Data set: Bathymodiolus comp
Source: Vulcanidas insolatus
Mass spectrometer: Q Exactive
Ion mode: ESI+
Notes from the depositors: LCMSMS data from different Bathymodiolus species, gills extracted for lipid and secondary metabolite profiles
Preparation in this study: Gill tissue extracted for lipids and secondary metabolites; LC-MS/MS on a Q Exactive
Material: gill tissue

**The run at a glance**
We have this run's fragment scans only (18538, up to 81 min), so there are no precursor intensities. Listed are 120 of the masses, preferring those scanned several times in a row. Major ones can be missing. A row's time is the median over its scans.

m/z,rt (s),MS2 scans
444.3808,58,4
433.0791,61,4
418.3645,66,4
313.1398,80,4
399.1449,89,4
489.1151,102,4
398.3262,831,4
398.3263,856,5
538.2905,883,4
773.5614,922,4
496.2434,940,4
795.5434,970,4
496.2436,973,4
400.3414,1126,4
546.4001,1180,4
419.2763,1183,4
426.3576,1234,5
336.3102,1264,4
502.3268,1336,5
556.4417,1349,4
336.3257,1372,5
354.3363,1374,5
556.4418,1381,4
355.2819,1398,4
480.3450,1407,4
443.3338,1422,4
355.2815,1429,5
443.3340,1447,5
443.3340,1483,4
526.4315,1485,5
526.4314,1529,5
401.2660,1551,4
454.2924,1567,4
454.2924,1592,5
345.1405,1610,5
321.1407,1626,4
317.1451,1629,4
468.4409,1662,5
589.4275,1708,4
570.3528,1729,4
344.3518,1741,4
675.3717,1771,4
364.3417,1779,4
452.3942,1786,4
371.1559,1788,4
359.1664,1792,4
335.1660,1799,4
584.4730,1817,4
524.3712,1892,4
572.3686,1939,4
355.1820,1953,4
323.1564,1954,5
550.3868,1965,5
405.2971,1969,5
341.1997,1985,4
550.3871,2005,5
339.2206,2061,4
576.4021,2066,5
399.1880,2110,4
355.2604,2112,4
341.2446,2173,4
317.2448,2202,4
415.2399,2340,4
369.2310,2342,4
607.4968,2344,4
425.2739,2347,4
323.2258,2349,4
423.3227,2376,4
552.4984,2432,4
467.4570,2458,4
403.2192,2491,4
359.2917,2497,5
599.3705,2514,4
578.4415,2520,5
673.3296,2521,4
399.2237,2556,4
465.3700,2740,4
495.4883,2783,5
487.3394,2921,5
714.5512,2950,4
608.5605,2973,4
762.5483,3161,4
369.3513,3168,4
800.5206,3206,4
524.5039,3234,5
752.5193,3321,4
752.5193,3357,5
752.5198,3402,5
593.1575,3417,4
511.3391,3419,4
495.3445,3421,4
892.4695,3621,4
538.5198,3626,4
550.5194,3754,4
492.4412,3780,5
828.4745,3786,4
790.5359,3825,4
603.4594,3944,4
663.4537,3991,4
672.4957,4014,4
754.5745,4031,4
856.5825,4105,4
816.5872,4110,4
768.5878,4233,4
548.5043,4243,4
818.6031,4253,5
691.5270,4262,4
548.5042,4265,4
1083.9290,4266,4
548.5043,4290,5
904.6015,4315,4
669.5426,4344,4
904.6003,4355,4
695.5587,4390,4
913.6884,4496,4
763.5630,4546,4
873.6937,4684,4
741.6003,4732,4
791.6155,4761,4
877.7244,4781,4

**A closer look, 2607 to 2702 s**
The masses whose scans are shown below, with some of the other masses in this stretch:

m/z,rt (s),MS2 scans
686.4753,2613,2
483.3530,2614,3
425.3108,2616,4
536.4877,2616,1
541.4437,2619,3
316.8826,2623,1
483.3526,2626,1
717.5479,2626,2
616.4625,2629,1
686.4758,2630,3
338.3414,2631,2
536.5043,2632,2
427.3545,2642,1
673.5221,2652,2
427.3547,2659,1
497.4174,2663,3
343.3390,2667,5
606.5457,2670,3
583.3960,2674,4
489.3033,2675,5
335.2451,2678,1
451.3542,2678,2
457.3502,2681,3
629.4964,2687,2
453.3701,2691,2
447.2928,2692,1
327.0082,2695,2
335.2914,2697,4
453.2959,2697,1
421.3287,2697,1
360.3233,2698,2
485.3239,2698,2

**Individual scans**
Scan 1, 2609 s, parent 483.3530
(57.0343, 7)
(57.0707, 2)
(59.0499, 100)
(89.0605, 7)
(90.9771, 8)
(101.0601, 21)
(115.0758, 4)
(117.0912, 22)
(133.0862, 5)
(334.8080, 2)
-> [M+H]+ of C24H50O9: PPG (8), CC(O)COC(C)COC(C)COC(C)COC(C)COC(C)COC(C)COC(C)CO, or an isomer much like it. Confidence 0.94. Class: Organooxygen compounds.
Structure candidates for C24H50O9 [M+H]+, most likely first:
PPG (8), CC(O)COC(C)COC(C)COC(C)COC(C)COC(C)COC(C)COC(C)CO 44%
other 56%
Annotated peaks:
133.0862 C6H13O3+
117.0912 C6H13O2+
115.0758 C6H11O2+
101.0601 C5H9O2+
89.0605 C4H9O2+
59.0499 C3H7O+
57.0343 C3H5O+

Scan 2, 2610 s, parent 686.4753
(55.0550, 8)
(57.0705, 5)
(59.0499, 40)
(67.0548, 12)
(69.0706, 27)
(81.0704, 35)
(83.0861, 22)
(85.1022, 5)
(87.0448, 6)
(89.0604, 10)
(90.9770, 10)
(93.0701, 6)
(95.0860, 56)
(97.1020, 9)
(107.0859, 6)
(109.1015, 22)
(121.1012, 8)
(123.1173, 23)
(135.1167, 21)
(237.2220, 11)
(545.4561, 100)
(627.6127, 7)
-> [M+H]+ of PE 32:3, C37H68NO8P (rule-based lipid annotation).
Annotated peaks:
237.2220 C16H29O+
135.1167 C10H15+
123.1173 C9H15+
121.1012 C9H13+
109.1015 C8H13+
107.0859 C8H11+
97.1020 C7H13+
95.0860 C7H11+
93.0701 C7H9+
87.0448 C4H7O2+
85.1022 C6H13+
83.0861 C6H11+
81.0704 C6H9+
69.0706 C5H9+
67.0548 C5H7+
59.0499 C3H7O+
57.0705 C4H9+
55.0550 C4H7+

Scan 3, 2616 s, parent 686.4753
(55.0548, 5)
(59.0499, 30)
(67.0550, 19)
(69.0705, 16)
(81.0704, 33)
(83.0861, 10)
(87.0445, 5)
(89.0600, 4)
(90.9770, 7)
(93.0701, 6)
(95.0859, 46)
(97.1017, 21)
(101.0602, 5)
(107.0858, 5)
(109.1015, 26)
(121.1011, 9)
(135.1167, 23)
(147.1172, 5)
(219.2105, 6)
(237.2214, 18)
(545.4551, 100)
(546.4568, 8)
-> phosphatidylethanolamine; PE 32:3; C37H68NO8P; [M+H]+. Sum composition; the individual chains are not resolved.
Annotated peaks:
237.2214 C16H29O+
219.2105 C16H27+
147.1172 C11H15+
135.1167 C10H15+
121.1011 C9H13+
109.1015 C8H13+
107.0858 C8H11+
101.0602 C5H9O2+
97.1017 C7H13+
95.0859 C7H11+
93.0701 C7H9+
87.0445 C4H7O2+
83.0861 C6H11+
81.0704 C6H9+
69.0705 C5H9+
67.0550 C5H7+
59.0499 C3H7O+
55.0548 C4H7+

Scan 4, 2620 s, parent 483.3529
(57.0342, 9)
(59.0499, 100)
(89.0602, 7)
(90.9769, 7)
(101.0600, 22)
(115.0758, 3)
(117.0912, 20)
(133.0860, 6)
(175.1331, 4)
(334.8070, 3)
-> [M+H]+ of C24H50O9: PPG (8), CC(O)COC(C)COC(C)COC(C)COC(C)COC(C)COC(C)COC(C)CO, or an isomer much like it. Confidence 0.94. Class: Organooxygen compounds.
Structure candidates for C24H50O9 [M+H]+, most likely first:
PPG (8), CC(O)COC(C)COC(C)COC(C)COC(C)COC(C)COC(C)COC(C)CO 44%
other 56%
Annotated peaks:
133.0860 C6H13O3+
117.0912 C6H13O2+
101.0600 C5H9O2+
89.0602 C4H9O2+
59.0499 C3H7O+
57.0342 C3H5O+

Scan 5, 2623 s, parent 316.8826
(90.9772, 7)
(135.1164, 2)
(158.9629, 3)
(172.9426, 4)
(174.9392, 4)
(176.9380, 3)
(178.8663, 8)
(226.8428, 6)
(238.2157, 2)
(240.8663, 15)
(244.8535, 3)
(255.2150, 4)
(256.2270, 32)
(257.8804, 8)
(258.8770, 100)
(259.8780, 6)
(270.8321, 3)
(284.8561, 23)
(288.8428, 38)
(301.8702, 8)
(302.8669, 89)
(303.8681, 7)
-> Reads as inorganic or metal-containing ion. Confidence 0.80.

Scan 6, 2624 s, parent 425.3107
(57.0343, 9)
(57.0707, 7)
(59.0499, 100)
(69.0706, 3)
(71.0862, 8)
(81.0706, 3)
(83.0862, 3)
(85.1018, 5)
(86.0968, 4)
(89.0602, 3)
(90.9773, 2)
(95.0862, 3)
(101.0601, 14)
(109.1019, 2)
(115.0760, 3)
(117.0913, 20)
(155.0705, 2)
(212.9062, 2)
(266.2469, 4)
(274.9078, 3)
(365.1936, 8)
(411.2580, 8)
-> [M+H]+ of C21H44O8: PPG (7), CC(O)COC(C)COC(C)COC(C)COC(C)COC(C)COC(C)CO, or an isomer much like it. Confidence 0.91. Class: Organooxygen compounds.
Structure candidates for C21H44O8 [M+H]+, most likely first:
PPG (7), CC(O)COC(C)COC(C)COC(C)COC(C)COC(C)COC(C)CO 47%
other 53%
Annotated peaks:
117.0913 C6H13O2+
101.0601 C5H9O2+
85.1018 C6H13+
71.0862 C5H11+
59.0499 C3H7O+
57.0707 C4H9+
57.0343 C3H5O+

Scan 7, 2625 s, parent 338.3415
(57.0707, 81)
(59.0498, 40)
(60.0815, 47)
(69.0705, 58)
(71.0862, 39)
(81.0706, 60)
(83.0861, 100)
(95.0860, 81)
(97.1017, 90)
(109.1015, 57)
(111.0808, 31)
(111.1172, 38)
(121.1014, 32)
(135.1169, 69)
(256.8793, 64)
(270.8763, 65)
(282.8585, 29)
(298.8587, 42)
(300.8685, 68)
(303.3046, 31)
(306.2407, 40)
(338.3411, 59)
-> The ion is C22H44NO+. Confidence 1.00. Class: Fatty Acyls. May be an in-source fragment.
Annotated peaks:
338.3411 C22H44NO+ precursor
303.3046 C22H39+ (loss of H2O + NH3)
135.1169 C10H15+
121.1014 C9H13+
111.1172 C8H15+
111.0808 C7H11O+
109.1015 C8H13+
97.1017 C7H13+
95.0860 C7H11+
83.0861 C6H11+
81.0706 C6H9+
71.0862 C5H11+
69.0705 C5H9+
60.0815 C3H10N+
59.0498 C3H7O+
57.0707 C4H9+

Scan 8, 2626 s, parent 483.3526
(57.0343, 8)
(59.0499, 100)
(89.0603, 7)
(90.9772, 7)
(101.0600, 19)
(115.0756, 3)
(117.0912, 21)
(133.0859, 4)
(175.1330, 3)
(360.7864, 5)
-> [M+H]+ of C24H50O9: PPG (8), CC(O)COC(C)COC(C)COC(C)COC(C)COC(C)COC(C)COC(C)CO, or an isomer much like it. Confidence 0.95. Class: Organooxygen compounds.
Structure candidates for C24H50O9 [M+H]+, most likely first:
PPG (8), CC(O)COC(C)COC(C)COC(C)COC(C)COC(C)COC(C)COC(C)CO 44%
other 56%
Annotated peaks:
117.0912 C6H13O2+
101.0600 C5H9O2+
89.0603 C4H9O2+
59.0499 C3H7O+
57.0343 C3H5O+

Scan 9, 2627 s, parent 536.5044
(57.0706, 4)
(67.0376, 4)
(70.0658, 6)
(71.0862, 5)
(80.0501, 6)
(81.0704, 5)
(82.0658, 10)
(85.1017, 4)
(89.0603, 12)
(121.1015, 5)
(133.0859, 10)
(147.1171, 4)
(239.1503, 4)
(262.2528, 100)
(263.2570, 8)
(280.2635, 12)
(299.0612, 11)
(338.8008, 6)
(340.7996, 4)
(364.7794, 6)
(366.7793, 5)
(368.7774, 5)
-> Ion C34H66NO3+, likely [M+H]+ of C34H65NO3; structure open. Confidence 0.98.
Annotated peaks:
280.2635 C18H34NO+
262.2528 C18H32N+
121.1015 C9H13+
85.1017 C6H13+
82.0658 C5H8N+
81.0704 C6H9+
80.0501 C5H6N+
71.0862 C5H11+
70.0658 C4H8N+
57.0706 C4H9+

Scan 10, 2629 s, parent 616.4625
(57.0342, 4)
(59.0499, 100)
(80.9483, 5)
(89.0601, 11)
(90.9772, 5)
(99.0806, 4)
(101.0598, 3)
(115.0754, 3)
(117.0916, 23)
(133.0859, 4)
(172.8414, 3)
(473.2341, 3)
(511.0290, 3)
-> [M+NH4]+ of C30H62O11: PPG (10), CC(O)COC(C)COC(C)COC(C)COC(C)COC(C)COC(C)COC(C)COC(C)COC(C)CO, or an isomer much like it. Confidence 0.94. Class: Organooxygen compounds.
Structure candidates for C30H62O11 [M+NH4]+, most likely first:
PPG (10), CC(O)COC(C)COC(C)COC(C)COC(C)COC(C)COC(C)COC(C)COC(C)COC(C)CO 29%
other 71%
Annotated peaks:
133.0859 C6H13O3+
117.0916 C6H13O2+
99.0806 C6H11O+
89.0601 C4H9O2+
59.0499 C3H7O+
57.0342 C3H5O+

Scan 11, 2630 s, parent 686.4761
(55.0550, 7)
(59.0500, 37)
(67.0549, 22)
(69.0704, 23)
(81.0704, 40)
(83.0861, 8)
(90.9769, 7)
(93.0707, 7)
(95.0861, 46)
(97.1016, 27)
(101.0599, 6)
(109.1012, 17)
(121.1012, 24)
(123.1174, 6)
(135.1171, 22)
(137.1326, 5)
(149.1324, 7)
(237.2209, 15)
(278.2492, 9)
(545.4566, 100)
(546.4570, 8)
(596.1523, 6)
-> [M+H]+ of PE 32:3, C37H68NO8P (rule-based lipid annotation).
Annotated peaks:
545.4566 C35H61O4+
278.2492 C18H32NO+
149.1324 C11H17+
137.1326 C10H17+
135.1171 C10H15+
123.1174 C9H15+
121.1012 C9H13+
109.1012 C8H13+
101.0599 C5H9O2+
97.1016 C7H13+
95.0861 C7H11+
93.0707 C7H9+
83.0861 C6H11+
81.0704 C6H9+
69.0704 C5H9+
67.0549 C5H7+
59.0500 C3H7O+
55.0550 C4H7+

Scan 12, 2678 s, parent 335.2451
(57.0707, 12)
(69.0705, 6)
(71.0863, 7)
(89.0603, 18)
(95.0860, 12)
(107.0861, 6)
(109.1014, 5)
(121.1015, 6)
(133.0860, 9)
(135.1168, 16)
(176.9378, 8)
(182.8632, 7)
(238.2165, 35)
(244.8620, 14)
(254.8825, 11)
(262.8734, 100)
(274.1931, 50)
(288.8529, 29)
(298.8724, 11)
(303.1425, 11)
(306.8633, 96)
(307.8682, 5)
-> Small ions: 135.1168 C10H15+, 133.0860 C6H13O3+, 121.1015 C9H13+, 109.1014 C8H13+, 107.0861 C8H11+, 95.0860 C7H11+, 89.0603 C4H9O2+, 69.0705 C5H9+.

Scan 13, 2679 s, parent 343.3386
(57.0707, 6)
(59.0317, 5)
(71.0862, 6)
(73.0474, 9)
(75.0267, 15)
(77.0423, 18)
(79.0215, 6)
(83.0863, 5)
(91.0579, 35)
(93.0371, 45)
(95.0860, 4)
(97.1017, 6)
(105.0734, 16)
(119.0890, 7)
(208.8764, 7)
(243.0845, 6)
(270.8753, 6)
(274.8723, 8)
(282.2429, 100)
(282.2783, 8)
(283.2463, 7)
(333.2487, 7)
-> Small ions: 97.1017 C7H13+, 83.0863 C6H11+, 71.0862 C5H11+.

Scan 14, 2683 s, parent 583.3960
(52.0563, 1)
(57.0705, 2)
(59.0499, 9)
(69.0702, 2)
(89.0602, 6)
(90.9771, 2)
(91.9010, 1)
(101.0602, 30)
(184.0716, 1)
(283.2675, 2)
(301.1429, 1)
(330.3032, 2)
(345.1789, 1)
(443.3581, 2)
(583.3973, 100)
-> Ion C34H56NaO6+, likely [M+Na]+ of C34H56O6; structure open. This ion alone may not settle the call. Confidence 0.81.
Annotated peaks:
583.3973 C34H56NaO6+ precursor
301.1429 C16H22NaO4+
101.0602 C5H9O2+
69.0702 C5H9+
59.0499 C3H7O+
57.0705 C4H9+

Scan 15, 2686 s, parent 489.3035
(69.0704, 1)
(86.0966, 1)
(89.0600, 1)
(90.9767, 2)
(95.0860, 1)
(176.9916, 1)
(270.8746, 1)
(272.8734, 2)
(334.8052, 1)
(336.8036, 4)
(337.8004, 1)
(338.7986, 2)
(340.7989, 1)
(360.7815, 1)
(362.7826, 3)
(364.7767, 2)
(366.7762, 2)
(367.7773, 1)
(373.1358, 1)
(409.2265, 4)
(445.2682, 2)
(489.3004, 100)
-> Small ions: 95.0860 C7H11+, 89.0600 C4H9O2+, 86.0966 C5H12N+, 69.0704 C5H9+.

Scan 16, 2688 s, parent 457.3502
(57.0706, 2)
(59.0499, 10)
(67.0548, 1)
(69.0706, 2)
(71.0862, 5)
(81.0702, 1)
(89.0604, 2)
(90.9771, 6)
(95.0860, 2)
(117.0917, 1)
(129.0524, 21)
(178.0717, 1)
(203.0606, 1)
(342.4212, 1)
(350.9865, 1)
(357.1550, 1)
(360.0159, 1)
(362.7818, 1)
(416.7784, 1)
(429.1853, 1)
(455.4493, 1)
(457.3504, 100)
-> Small ions: 117.0917 C6H13O2+, 95.0860 C7H11+, 89.0604 C4H9O2+, 81.0702 C6H9+, 71.0862 C5H11+.

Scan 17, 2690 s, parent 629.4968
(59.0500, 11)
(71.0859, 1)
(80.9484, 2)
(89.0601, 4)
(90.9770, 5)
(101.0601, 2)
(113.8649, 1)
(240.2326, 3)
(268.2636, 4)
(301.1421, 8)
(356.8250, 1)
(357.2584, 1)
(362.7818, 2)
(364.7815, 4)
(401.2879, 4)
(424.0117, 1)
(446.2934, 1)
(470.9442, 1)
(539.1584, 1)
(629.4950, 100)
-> Small ions: 101.0601 C5H9O2+, 89.0601 C4H9O2+, 71.0859 C5H11+.

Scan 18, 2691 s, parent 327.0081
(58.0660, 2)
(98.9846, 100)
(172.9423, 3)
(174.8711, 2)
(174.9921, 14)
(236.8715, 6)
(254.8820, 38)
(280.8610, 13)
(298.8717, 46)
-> Ion formula probably C9H19Cl3O4P+. Confidence 0.66. Class: Organic phosphoric acids and derivatives.
Structure candidates for C9H18Cl3O4P [M+H]+, most likely first:
Tris(1-chloro-2-propyl)phosphate, CC(CCl)OP(=O)(OC(C)CCl)OC(C)CCl 22%
other 78%

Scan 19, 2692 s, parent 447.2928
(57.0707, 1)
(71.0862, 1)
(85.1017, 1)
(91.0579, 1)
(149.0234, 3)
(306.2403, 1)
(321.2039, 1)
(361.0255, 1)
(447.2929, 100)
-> The ion is C21H44NaO8+. This ion alone may not settle the call.

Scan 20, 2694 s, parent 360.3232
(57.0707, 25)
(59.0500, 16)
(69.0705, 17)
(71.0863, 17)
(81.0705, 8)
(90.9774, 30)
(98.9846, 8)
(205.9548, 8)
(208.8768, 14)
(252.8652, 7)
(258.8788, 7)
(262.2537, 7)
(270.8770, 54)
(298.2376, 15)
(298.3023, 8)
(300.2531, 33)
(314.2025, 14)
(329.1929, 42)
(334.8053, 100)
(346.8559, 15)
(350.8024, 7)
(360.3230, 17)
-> The ion is C22H43NNaO+. This ion alone may not settle the call.

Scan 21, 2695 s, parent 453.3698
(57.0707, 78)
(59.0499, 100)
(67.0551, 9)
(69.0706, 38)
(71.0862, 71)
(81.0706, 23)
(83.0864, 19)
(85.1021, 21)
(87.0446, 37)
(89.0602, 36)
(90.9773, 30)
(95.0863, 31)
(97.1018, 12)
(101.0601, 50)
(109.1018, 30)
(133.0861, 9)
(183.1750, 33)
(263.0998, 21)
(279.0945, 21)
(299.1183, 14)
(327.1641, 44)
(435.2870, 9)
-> Small ions: 133.0861 C6H13O3+, 109.1018 C8H13+, 101.0601 C5H9O2+, 97.1018 C7H13+, 95.0863 C7H11+, 89.0602 C4H9O2+, 87.0446 C4H7O2+, 81.0706 C6H9+, 71.0862 C5H11+, 69.0706 C5H9+.

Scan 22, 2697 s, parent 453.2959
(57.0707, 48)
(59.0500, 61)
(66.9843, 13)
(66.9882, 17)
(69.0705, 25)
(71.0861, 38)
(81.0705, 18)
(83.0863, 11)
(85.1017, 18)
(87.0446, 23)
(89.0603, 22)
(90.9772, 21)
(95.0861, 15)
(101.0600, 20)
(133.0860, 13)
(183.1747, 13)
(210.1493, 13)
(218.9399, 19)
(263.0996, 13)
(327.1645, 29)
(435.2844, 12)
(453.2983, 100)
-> Small ions: 133.0860 C6H13O3+, 101.0600 C5H9O2+, 95.0861 C7H11+, 89.0603 C4H9O2+, 87.0446 C4H7O2+, 85.1017 C6H13+, 83.0863 C6H11+, 81.0705 C6H9+, 71.0861 C5H11+, 69.0705 C5H9+.

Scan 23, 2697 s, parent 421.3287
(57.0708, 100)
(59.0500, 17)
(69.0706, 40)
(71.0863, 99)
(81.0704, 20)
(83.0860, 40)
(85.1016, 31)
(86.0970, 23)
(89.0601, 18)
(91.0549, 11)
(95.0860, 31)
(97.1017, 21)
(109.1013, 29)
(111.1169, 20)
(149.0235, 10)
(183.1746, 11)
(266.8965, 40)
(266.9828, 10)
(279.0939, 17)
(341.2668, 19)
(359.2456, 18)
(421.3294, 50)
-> Small ions: 149.0235 C8H5O3+, 111.1169 C8H15+, 109.1013 C8H13+, 97.1017 C7H13+, 95.0860 C7H11+, 91.0549 C7H7+, 89.0601 C4H9O2+, 86.0970 C5H12N+, 85.1016 C6H13+, 83.0860 C6H11+, 81.0704 C6H9+, 71.0863 C5H11+, 69.0706 C5H9+.

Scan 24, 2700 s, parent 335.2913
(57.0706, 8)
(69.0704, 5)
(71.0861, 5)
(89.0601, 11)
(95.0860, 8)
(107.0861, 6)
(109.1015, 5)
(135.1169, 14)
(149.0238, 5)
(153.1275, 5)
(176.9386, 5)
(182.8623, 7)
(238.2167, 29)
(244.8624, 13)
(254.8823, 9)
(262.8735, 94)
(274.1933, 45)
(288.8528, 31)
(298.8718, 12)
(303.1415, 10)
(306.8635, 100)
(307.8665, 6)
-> Small ions: 135.1169 C10H15+, 107.0861 C8H11+, 95.0860 C7H11+, 89.0601 C4H9O2+, 71.0861 C5H11+.

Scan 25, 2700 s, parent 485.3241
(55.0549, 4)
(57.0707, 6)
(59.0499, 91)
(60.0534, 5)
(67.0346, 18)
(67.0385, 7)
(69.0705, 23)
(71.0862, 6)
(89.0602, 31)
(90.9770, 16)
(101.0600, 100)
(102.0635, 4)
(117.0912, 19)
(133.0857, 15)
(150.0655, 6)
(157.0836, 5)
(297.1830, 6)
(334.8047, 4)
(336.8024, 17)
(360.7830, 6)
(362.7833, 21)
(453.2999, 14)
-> Losses from the precursor: CH4O to 453.2999. Small ions: 117.0912 C6H13O2+, 101.0600 C5H9O2+, 89.0602 C4H9O2+, 71.0862 C5H11+, 69.0705 C5H9+.

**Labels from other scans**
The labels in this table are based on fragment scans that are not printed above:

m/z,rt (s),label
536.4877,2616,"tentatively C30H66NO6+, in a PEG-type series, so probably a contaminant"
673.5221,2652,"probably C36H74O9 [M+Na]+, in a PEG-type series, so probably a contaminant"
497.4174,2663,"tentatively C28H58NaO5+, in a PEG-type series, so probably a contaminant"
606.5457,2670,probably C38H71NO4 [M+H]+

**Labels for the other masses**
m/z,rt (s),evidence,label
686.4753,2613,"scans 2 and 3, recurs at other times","PE 32:3, C37H68NO8P [M+H]+ (perhaps background, or a peak's tail)"
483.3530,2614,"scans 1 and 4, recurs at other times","PPG (8) or an isomer, C24H50O9 [M+H]+, usually a lab contaminant (perhaps background, or a peak's tail)"
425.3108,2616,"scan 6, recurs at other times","PPG (7) or an isomer, C21H44O8 [M+H]+, usually a lab contaminant (perhaps background, or a peak's tail)"
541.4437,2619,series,"likely an ethoxylated polymer, one of a series 44.026 Da apart in neutral mass"
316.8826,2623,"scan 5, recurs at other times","probably an inorganic or metal-containing ion (perhaps background, or a peak's tail)"
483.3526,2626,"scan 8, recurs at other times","PPG (8) or an isomer, C24H50O9 [M+H]+, usually a lab contaminant (perhaps background, or a peak's tail)"
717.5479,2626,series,"likely an ethoxylated polymer, one of a series 44.026 Da apart in neutral mass"
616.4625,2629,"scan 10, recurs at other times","PPG (10) or an isomer, C30H62O11 [M+NH4]+, usually a lab contaminant (perhaps background, or a peak's tail)"
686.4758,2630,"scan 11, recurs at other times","PE 32:3, C37H68NO8P [M+H]+ (perhaps background, or a peak's tail)"
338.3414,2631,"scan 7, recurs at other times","C22H44NO+ (perhaps background, or a peak's tail)"
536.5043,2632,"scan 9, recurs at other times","probably C34H65NO3 [M+H]+ (perhaps background, or a peak's tail)"
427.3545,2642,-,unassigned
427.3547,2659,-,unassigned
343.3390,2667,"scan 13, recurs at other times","unassigned (perhaps background, or a peak's tail)"
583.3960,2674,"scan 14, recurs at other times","probably C34H56O6 [M+Na]+ (perhaps background, or a peak's tail)"
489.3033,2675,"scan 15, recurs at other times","unassigned (perhaps background, or a peak's tail)"
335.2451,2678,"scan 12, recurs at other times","unassigned (perhaps background, or a peak's tail)"
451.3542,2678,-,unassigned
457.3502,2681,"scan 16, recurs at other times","unassigned (perhaps background, or a peak's tail)"
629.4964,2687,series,"likely an ethoxylated polymer, one of a series 44.026 Da apart in neutral mass"
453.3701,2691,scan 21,unassigned
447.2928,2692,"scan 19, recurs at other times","probably C21H44NaO8+ (perhaps background, or a peak's tail)"
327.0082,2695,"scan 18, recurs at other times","tentatively C9H19Cl3O4P+ (perhaps background, or a peak's tail)"
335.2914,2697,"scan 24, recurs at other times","unassigned (perhaps background, or a peak's tail)"
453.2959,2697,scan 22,unassigned
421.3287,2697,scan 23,unassigned
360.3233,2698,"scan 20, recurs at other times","probably C22H43NNaO+ (perhaps background, or a peak's tail)"
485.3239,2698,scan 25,unassigned